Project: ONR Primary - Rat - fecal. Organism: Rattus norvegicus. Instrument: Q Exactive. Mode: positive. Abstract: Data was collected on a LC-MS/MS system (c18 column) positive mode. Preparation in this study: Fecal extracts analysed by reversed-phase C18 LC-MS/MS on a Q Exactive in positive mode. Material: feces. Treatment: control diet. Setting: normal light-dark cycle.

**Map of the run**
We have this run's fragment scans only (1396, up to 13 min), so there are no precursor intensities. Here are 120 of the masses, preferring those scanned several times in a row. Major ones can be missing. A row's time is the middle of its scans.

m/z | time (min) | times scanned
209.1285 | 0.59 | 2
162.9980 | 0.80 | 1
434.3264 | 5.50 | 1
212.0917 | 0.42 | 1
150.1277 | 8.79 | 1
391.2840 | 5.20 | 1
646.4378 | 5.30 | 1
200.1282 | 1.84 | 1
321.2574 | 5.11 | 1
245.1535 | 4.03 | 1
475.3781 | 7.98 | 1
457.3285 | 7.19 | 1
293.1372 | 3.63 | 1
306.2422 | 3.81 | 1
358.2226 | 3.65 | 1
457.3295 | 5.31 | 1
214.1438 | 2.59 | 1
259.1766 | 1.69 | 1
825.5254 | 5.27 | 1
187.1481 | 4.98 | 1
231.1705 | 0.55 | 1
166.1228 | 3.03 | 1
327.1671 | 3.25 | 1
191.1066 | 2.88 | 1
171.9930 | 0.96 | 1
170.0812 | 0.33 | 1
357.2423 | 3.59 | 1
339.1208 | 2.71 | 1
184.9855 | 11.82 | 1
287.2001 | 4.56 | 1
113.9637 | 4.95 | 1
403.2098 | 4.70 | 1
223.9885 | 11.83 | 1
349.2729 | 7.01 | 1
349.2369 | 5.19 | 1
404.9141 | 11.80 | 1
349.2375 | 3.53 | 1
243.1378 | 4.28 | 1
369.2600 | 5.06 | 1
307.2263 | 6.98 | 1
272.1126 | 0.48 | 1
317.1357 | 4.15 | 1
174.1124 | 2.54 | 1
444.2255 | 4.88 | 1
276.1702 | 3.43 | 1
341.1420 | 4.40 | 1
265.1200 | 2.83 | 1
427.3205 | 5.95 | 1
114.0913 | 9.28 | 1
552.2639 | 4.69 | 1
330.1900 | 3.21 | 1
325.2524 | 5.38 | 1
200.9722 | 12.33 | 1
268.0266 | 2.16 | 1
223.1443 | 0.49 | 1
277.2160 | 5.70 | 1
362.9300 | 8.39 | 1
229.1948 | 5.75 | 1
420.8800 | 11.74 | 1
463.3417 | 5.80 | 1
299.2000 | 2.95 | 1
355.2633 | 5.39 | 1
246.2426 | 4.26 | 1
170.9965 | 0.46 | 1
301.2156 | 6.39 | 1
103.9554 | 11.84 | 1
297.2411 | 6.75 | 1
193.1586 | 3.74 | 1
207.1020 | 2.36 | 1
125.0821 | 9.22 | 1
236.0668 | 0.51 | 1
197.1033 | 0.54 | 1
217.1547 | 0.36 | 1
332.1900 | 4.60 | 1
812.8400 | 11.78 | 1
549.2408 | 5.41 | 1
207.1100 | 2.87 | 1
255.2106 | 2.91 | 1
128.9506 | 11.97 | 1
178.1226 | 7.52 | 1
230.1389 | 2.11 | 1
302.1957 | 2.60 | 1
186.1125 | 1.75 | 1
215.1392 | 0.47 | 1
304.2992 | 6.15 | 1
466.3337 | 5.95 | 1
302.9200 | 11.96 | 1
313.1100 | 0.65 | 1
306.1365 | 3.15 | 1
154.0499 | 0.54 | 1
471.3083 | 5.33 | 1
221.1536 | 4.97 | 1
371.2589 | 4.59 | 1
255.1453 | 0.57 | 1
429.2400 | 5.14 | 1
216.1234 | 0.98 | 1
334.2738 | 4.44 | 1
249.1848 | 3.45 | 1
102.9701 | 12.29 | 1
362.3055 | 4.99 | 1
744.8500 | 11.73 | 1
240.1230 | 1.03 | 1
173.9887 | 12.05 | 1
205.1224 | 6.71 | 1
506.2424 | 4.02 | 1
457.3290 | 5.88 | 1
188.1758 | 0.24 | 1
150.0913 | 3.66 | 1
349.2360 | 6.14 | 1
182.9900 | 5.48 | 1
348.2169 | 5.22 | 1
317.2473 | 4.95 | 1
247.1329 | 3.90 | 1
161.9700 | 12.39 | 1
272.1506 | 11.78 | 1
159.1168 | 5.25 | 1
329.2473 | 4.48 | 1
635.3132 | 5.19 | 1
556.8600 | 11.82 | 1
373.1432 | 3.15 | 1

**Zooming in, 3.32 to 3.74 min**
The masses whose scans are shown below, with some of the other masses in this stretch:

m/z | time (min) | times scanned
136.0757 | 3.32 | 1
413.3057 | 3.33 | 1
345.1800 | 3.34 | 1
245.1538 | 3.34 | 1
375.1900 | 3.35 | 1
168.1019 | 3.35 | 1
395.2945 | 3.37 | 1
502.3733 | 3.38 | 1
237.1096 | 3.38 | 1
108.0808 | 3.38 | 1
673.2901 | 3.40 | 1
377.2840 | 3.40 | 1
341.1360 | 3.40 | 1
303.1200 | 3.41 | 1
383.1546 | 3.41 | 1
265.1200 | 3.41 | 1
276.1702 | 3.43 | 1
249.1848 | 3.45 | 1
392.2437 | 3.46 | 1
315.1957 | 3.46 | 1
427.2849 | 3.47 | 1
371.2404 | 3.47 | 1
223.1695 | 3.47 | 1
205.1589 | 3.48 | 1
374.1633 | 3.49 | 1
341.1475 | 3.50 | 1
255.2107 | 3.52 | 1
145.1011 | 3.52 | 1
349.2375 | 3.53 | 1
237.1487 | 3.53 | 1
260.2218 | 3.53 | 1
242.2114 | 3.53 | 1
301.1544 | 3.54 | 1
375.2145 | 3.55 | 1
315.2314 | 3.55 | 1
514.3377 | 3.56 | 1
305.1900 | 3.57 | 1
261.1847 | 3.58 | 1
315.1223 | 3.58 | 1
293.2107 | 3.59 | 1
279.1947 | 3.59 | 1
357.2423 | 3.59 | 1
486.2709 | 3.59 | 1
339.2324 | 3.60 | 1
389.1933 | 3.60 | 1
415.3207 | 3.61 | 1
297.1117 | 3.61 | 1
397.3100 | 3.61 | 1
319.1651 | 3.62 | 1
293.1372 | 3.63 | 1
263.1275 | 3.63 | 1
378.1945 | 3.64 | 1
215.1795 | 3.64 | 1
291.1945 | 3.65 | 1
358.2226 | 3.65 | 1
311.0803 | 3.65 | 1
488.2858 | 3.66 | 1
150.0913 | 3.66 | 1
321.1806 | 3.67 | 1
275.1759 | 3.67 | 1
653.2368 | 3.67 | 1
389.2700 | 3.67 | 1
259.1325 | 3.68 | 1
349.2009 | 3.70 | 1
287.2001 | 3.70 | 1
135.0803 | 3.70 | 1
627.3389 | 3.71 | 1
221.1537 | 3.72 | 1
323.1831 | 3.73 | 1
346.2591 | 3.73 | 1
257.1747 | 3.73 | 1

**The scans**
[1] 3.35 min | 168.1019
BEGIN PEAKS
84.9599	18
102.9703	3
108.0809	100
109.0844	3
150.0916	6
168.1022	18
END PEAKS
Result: C9H14NO2+; most likely C9H13NO2 as [M+H]+. No structure assigned. Estimated probability 0.99.

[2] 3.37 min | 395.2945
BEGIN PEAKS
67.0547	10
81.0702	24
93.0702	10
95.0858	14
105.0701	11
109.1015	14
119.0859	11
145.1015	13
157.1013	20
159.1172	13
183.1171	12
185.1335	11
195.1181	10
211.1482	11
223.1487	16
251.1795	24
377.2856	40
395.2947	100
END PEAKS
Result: The ion is C27H39O2+. Estimated probability 0.99. Class: Steroids and steroid derivatives.

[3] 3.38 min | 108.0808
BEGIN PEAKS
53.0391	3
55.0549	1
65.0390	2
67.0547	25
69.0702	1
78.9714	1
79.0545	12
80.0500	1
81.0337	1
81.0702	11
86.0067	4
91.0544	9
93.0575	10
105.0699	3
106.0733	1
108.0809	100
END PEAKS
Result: The ion is C7H10N+. Estimated probability 1.00.

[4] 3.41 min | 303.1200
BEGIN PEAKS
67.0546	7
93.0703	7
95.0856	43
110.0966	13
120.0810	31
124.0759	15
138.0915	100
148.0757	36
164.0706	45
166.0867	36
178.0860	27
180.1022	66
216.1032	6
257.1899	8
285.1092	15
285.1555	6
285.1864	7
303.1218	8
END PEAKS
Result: Neutral losses: H2O to 285.1092. Small ions: 138.0915 C8H12NO+, 124.0759 C7H10NO+, 120.0810 C8H10N+, 110.0966 C7H12N+, 95.0856 C7H11+. Commonly read as 120.0810 (phenylalanine immonium), though other structures fit.

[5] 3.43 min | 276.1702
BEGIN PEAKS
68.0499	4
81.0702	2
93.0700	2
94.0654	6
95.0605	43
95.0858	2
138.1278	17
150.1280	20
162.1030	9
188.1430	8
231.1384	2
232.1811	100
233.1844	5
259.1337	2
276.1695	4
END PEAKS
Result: The ion is C15H22N3O2+. Estimated probability 0.95.
Possible structures for C15H21N3O2 [M+H]+ (probability): CCCCCc1cccn1C(Cc1cnc[nH]1)C(=O)O (in silico), p=12%; other, p=88%

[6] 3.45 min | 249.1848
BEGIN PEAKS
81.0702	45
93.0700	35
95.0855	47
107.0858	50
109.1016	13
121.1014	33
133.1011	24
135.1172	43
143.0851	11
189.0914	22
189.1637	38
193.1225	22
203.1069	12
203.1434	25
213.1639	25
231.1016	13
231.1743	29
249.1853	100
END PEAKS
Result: The ion is C16H25O2+. Estimated probability 1.00.

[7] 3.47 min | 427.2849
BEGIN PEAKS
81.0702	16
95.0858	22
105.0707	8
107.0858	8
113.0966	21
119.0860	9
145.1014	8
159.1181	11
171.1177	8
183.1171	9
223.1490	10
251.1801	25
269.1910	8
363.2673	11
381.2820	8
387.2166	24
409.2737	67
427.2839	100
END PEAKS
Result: The ion is C27H39O4+. Estimated probability 1.00.

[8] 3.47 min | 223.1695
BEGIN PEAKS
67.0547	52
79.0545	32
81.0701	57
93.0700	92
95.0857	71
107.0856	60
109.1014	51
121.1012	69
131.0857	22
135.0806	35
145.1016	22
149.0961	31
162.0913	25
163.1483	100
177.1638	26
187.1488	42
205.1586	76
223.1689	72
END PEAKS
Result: The ion is C14H23O2+. Estimated probability 1.00.

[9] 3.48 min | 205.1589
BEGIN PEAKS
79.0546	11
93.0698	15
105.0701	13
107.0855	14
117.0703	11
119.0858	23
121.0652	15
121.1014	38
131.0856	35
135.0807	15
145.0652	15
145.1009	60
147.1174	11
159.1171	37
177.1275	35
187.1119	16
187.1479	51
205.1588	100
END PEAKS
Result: The ion is C14H21O+. Estimated probability 1.00.

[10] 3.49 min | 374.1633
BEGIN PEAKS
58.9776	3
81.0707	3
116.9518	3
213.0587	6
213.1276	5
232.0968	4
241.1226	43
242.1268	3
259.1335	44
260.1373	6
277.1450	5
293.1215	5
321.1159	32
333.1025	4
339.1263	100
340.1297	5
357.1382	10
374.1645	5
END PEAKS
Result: C17H28NO6S+; most likely C17H24O6S as [M+NH4]+. No structure assigned. Estimated probability 0.97.

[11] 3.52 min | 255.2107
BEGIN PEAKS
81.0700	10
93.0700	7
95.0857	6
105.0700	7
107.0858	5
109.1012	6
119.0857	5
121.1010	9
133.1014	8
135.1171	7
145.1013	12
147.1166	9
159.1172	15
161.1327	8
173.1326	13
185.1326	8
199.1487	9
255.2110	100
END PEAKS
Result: The ion is C19H27+. Estimated probability 1.00. Class: Steroids and steroid derivatives.

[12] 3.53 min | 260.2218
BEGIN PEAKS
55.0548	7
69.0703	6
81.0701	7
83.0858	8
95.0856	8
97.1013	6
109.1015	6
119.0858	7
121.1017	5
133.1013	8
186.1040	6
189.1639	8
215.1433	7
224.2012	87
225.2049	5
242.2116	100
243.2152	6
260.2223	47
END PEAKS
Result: C14H30NO3+; most likely C14H29NO3 as [M+H]+. No structure assigned. Estimated probability 0.98.

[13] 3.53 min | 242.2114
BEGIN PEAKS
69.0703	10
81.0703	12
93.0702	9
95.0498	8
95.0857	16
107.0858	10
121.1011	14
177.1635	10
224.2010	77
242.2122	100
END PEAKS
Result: Appears at about the same time as scan 12, and together they fit one molecule, C14H29NO3, as [M+H]+ there and [M+H-H2O]+ here. So this ion is probably C14H28NO2+.

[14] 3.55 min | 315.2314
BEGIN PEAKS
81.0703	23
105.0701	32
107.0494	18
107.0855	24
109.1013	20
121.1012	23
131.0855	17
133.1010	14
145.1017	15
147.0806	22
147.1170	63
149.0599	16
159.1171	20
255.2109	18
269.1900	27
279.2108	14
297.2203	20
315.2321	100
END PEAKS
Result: The ion is C21H31O2+. Estimated probability 1.00. Class: Steroids and steroid derivatives.

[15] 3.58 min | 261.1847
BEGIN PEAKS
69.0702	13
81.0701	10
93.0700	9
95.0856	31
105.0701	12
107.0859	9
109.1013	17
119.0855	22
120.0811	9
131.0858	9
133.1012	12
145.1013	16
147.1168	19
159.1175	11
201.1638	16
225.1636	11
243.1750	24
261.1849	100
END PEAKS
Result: Formula only (level 4): ion C17H25O2+; adduct uncertain.

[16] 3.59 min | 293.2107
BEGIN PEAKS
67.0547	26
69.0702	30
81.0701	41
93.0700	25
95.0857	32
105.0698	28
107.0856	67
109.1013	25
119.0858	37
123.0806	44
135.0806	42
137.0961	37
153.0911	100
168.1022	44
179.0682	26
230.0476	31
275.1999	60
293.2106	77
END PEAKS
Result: The ion is C18H29O3+. Possibly formed in the source. Estimated probability 0.99.

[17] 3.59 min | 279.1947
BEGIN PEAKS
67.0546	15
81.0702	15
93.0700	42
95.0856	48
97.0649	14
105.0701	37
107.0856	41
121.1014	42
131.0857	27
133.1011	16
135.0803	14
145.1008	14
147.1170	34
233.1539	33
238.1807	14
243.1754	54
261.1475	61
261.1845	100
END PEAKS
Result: The ion is C17H27O3+. Estimated probability 0.97.

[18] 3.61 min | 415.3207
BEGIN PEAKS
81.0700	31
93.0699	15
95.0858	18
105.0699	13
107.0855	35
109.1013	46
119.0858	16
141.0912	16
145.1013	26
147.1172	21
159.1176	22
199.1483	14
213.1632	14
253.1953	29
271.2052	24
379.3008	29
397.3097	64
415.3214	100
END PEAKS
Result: The ion is C27H43O3+. Estimated probability 1.00.

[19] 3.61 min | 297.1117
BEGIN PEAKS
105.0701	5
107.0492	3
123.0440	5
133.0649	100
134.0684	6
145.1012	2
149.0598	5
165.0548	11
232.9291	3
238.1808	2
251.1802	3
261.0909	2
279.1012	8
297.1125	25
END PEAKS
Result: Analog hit: Enterolactone | O=C1OCC(Cc2cccc(O)c2)C1Cc1cccc(O)c1 | [M+H-H2O]+ | delta +15.9949 | +O. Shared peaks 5, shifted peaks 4. That gives C18H17O4+. Suggests an extra oxygen (hydroxylated or oxidized form). Treat the relationship as a lead only.

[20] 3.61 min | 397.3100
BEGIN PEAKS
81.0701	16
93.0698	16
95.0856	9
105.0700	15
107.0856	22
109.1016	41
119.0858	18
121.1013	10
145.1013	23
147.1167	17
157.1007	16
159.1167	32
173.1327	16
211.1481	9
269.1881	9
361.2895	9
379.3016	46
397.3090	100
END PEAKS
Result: The ion is C27H41O2+. Estimated probability 1.00. Class: Steroids and steroid derivatives.

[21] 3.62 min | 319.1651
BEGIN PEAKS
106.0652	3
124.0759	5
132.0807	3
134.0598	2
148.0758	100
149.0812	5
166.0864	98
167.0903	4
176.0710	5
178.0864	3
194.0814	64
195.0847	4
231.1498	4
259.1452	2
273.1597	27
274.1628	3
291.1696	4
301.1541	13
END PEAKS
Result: C17H23N2O4+; most likely C17H22N2O4 as [M+H]+. No structure assigned. Estimated probability 0.86.

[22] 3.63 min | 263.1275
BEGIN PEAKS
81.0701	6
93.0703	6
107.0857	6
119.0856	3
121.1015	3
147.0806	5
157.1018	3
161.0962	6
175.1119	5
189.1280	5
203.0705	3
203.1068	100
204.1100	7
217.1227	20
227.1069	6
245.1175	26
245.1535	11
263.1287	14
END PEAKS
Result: The ion is C15H19O4+. Estimated probability 1.00.

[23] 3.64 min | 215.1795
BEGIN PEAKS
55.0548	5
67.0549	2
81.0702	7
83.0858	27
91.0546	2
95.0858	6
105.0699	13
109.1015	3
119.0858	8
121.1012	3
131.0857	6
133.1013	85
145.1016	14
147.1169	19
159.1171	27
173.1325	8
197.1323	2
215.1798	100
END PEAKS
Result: The ion is C16H23+. Estimated probability 1.00.

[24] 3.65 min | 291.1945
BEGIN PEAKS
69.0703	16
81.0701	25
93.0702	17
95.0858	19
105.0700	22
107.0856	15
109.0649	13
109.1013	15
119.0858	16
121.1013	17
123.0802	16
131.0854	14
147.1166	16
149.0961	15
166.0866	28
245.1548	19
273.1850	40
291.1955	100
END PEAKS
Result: The ion is C18H27O3+. Estimated probability 1.00.

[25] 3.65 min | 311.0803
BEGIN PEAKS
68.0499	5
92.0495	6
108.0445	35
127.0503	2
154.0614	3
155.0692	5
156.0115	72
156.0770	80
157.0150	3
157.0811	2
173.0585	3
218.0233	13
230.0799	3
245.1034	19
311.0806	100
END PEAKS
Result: Neutral formula C12H14N4O4S ([M+H]+); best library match Sulfadimethoxine, SMILES COc1cc(NS(=O)(=O)c2ccc(N)cc2)nc(OC)n1. Alternative with the same formula: Sulfadoxine (COc1ncnc(NS(=O)(=O)c2ccc(N)cc2)c1OC).

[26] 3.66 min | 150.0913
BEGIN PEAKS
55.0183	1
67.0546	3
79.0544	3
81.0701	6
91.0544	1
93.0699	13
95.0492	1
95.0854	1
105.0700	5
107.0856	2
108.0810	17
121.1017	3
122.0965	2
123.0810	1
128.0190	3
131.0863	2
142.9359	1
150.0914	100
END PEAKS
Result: The ion is C9H12NO+. Estimated probability 1.00.

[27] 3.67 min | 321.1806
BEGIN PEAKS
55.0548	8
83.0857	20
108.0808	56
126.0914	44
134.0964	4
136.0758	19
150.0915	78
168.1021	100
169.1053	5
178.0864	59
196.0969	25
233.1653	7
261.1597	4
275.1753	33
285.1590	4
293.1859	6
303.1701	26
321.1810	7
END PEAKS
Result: C17H25N2O4+; most likely C17H24N2O4 as [M+H]+. No structure assigned. Estimated probability 0.92.

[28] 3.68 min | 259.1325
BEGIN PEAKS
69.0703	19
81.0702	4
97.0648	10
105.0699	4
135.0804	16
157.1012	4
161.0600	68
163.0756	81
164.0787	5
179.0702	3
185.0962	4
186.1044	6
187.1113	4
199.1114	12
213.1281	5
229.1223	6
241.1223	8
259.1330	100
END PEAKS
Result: The ion is C16H19O3+. Estimated probability 1.00.

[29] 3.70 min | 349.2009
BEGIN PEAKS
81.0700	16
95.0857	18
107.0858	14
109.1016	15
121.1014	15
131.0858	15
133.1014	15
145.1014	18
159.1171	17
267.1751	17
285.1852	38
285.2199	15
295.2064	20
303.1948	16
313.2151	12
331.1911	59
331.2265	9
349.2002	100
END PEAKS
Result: C20H29O5+; most likely C20H28O5 as [M+H]+. No structure assigned. Estimated probability 0.91.

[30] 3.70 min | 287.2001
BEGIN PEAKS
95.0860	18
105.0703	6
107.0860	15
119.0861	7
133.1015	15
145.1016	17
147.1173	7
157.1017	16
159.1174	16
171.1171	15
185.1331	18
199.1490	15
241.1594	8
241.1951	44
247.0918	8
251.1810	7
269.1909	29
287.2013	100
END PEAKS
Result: The ion is C19H27O2+. Estimated probability 1.00.

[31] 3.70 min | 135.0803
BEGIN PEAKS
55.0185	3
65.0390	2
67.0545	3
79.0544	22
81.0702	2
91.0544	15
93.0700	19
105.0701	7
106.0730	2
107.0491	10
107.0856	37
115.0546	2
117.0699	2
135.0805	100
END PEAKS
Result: The ion is C9H11O+. Estimated probability 1.00.

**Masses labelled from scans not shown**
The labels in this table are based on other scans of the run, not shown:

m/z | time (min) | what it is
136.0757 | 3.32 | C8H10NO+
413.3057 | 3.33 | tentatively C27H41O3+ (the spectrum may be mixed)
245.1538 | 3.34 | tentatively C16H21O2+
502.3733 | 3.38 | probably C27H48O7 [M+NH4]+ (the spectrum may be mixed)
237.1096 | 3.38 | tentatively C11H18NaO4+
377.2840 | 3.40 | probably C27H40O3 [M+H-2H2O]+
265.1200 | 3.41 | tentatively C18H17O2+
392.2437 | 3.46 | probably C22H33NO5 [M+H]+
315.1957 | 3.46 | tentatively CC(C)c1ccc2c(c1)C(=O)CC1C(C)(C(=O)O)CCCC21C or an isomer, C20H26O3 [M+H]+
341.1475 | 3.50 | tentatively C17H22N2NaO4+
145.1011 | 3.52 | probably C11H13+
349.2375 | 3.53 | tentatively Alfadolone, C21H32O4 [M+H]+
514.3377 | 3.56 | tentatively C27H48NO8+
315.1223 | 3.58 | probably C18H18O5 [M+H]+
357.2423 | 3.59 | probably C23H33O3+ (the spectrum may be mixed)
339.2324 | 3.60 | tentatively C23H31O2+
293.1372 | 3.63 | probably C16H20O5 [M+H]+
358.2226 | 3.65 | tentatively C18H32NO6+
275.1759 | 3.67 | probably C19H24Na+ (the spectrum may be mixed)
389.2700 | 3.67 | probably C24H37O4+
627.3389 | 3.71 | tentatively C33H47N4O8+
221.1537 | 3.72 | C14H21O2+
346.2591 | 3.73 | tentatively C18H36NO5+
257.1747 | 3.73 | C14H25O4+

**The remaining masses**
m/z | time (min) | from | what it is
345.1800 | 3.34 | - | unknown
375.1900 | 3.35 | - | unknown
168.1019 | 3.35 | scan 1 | probably C9H13NO2 [M+H]+
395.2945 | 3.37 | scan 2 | C27H39O2+
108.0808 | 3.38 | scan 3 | C7H10N+
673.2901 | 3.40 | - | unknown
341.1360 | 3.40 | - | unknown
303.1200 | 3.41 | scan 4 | unknown
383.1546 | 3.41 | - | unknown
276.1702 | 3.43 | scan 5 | C15H22N3O2+
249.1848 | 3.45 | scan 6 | C16H25O2+
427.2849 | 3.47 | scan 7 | C27H39O4+
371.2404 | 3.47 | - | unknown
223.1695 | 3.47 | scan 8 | C14H23O2+
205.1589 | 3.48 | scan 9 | C14H21O+
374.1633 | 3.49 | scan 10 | probably C17H24O6S [M+NH4]+
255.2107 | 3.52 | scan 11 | C19H27+
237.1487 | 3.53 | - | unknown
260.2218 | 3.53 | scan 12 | probably C14H29NO3 [M+H]+
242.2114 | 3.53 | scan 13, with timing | probably [M+H-H2O]+ of the molecule that gives 260.2218 (C14H29NO3)
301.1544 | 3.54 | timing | probably [M+H-H2O]+ of the molecule that gives 319.1651 (C17H22N2O4)
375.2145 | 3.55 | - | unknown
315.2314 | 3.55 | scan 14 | C21H31O2+
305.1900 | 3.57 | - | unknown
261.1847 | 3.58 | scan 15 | C17H25O2+
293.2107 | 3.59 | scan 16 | C18H29O3+
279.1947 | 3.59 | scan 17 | C17H27O3+
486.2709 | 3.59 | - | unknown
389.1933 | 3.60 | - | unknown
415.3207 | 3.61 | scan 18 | C27H43O3+
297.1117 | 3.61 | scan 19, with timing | probably [M+H-H2O]+ of the molecule that gives 315.1223 (C18H18O5)
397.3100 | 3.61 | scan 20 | C27H41O2+
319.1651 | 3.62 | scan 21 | probably C17H22N2O4 [M+H]+
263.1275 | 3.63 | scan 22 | C15H19O4+
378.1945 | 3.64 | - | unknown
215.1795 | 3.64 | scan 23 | C16H23+
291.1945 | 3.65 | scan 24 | C18H27O3+
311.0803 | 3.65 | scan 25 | putatively Sulfadimethoxine or an isomer, C12H14N4O4S [M+H]+, often an added standard
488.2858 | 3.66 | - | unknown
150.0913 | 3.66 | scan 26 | C9H12NO+
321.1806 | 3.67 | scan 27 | probably C17H24N2O4 [M+H]+
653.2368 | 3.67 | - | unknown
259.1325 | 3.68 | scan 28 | C16H19O3+
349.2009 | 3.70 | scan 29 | probably C20H28O5 [M+H]+
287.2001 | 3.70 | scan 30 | C19H27O2+
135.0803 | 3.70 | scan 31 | C9H11O+
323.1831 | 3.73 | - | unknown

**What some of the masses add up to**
- At 3.53 min, 2 masses probably come from one molecule, C14H29NO3: 260.2218 [M+H]+ and 242.2114 [M+H-H2O]+.
- At 3.58 min, 2 masses probably come from one molecule, C18H18O5: 315.1223 [M+H]+ and 297.1117 [M+H-H2O]+.
- At 3.62 min, 2 masses probably come from one molecule, C17H22N2O4: 319.1651 [M+H]+ and 301.1544 [M+H-H2O]+.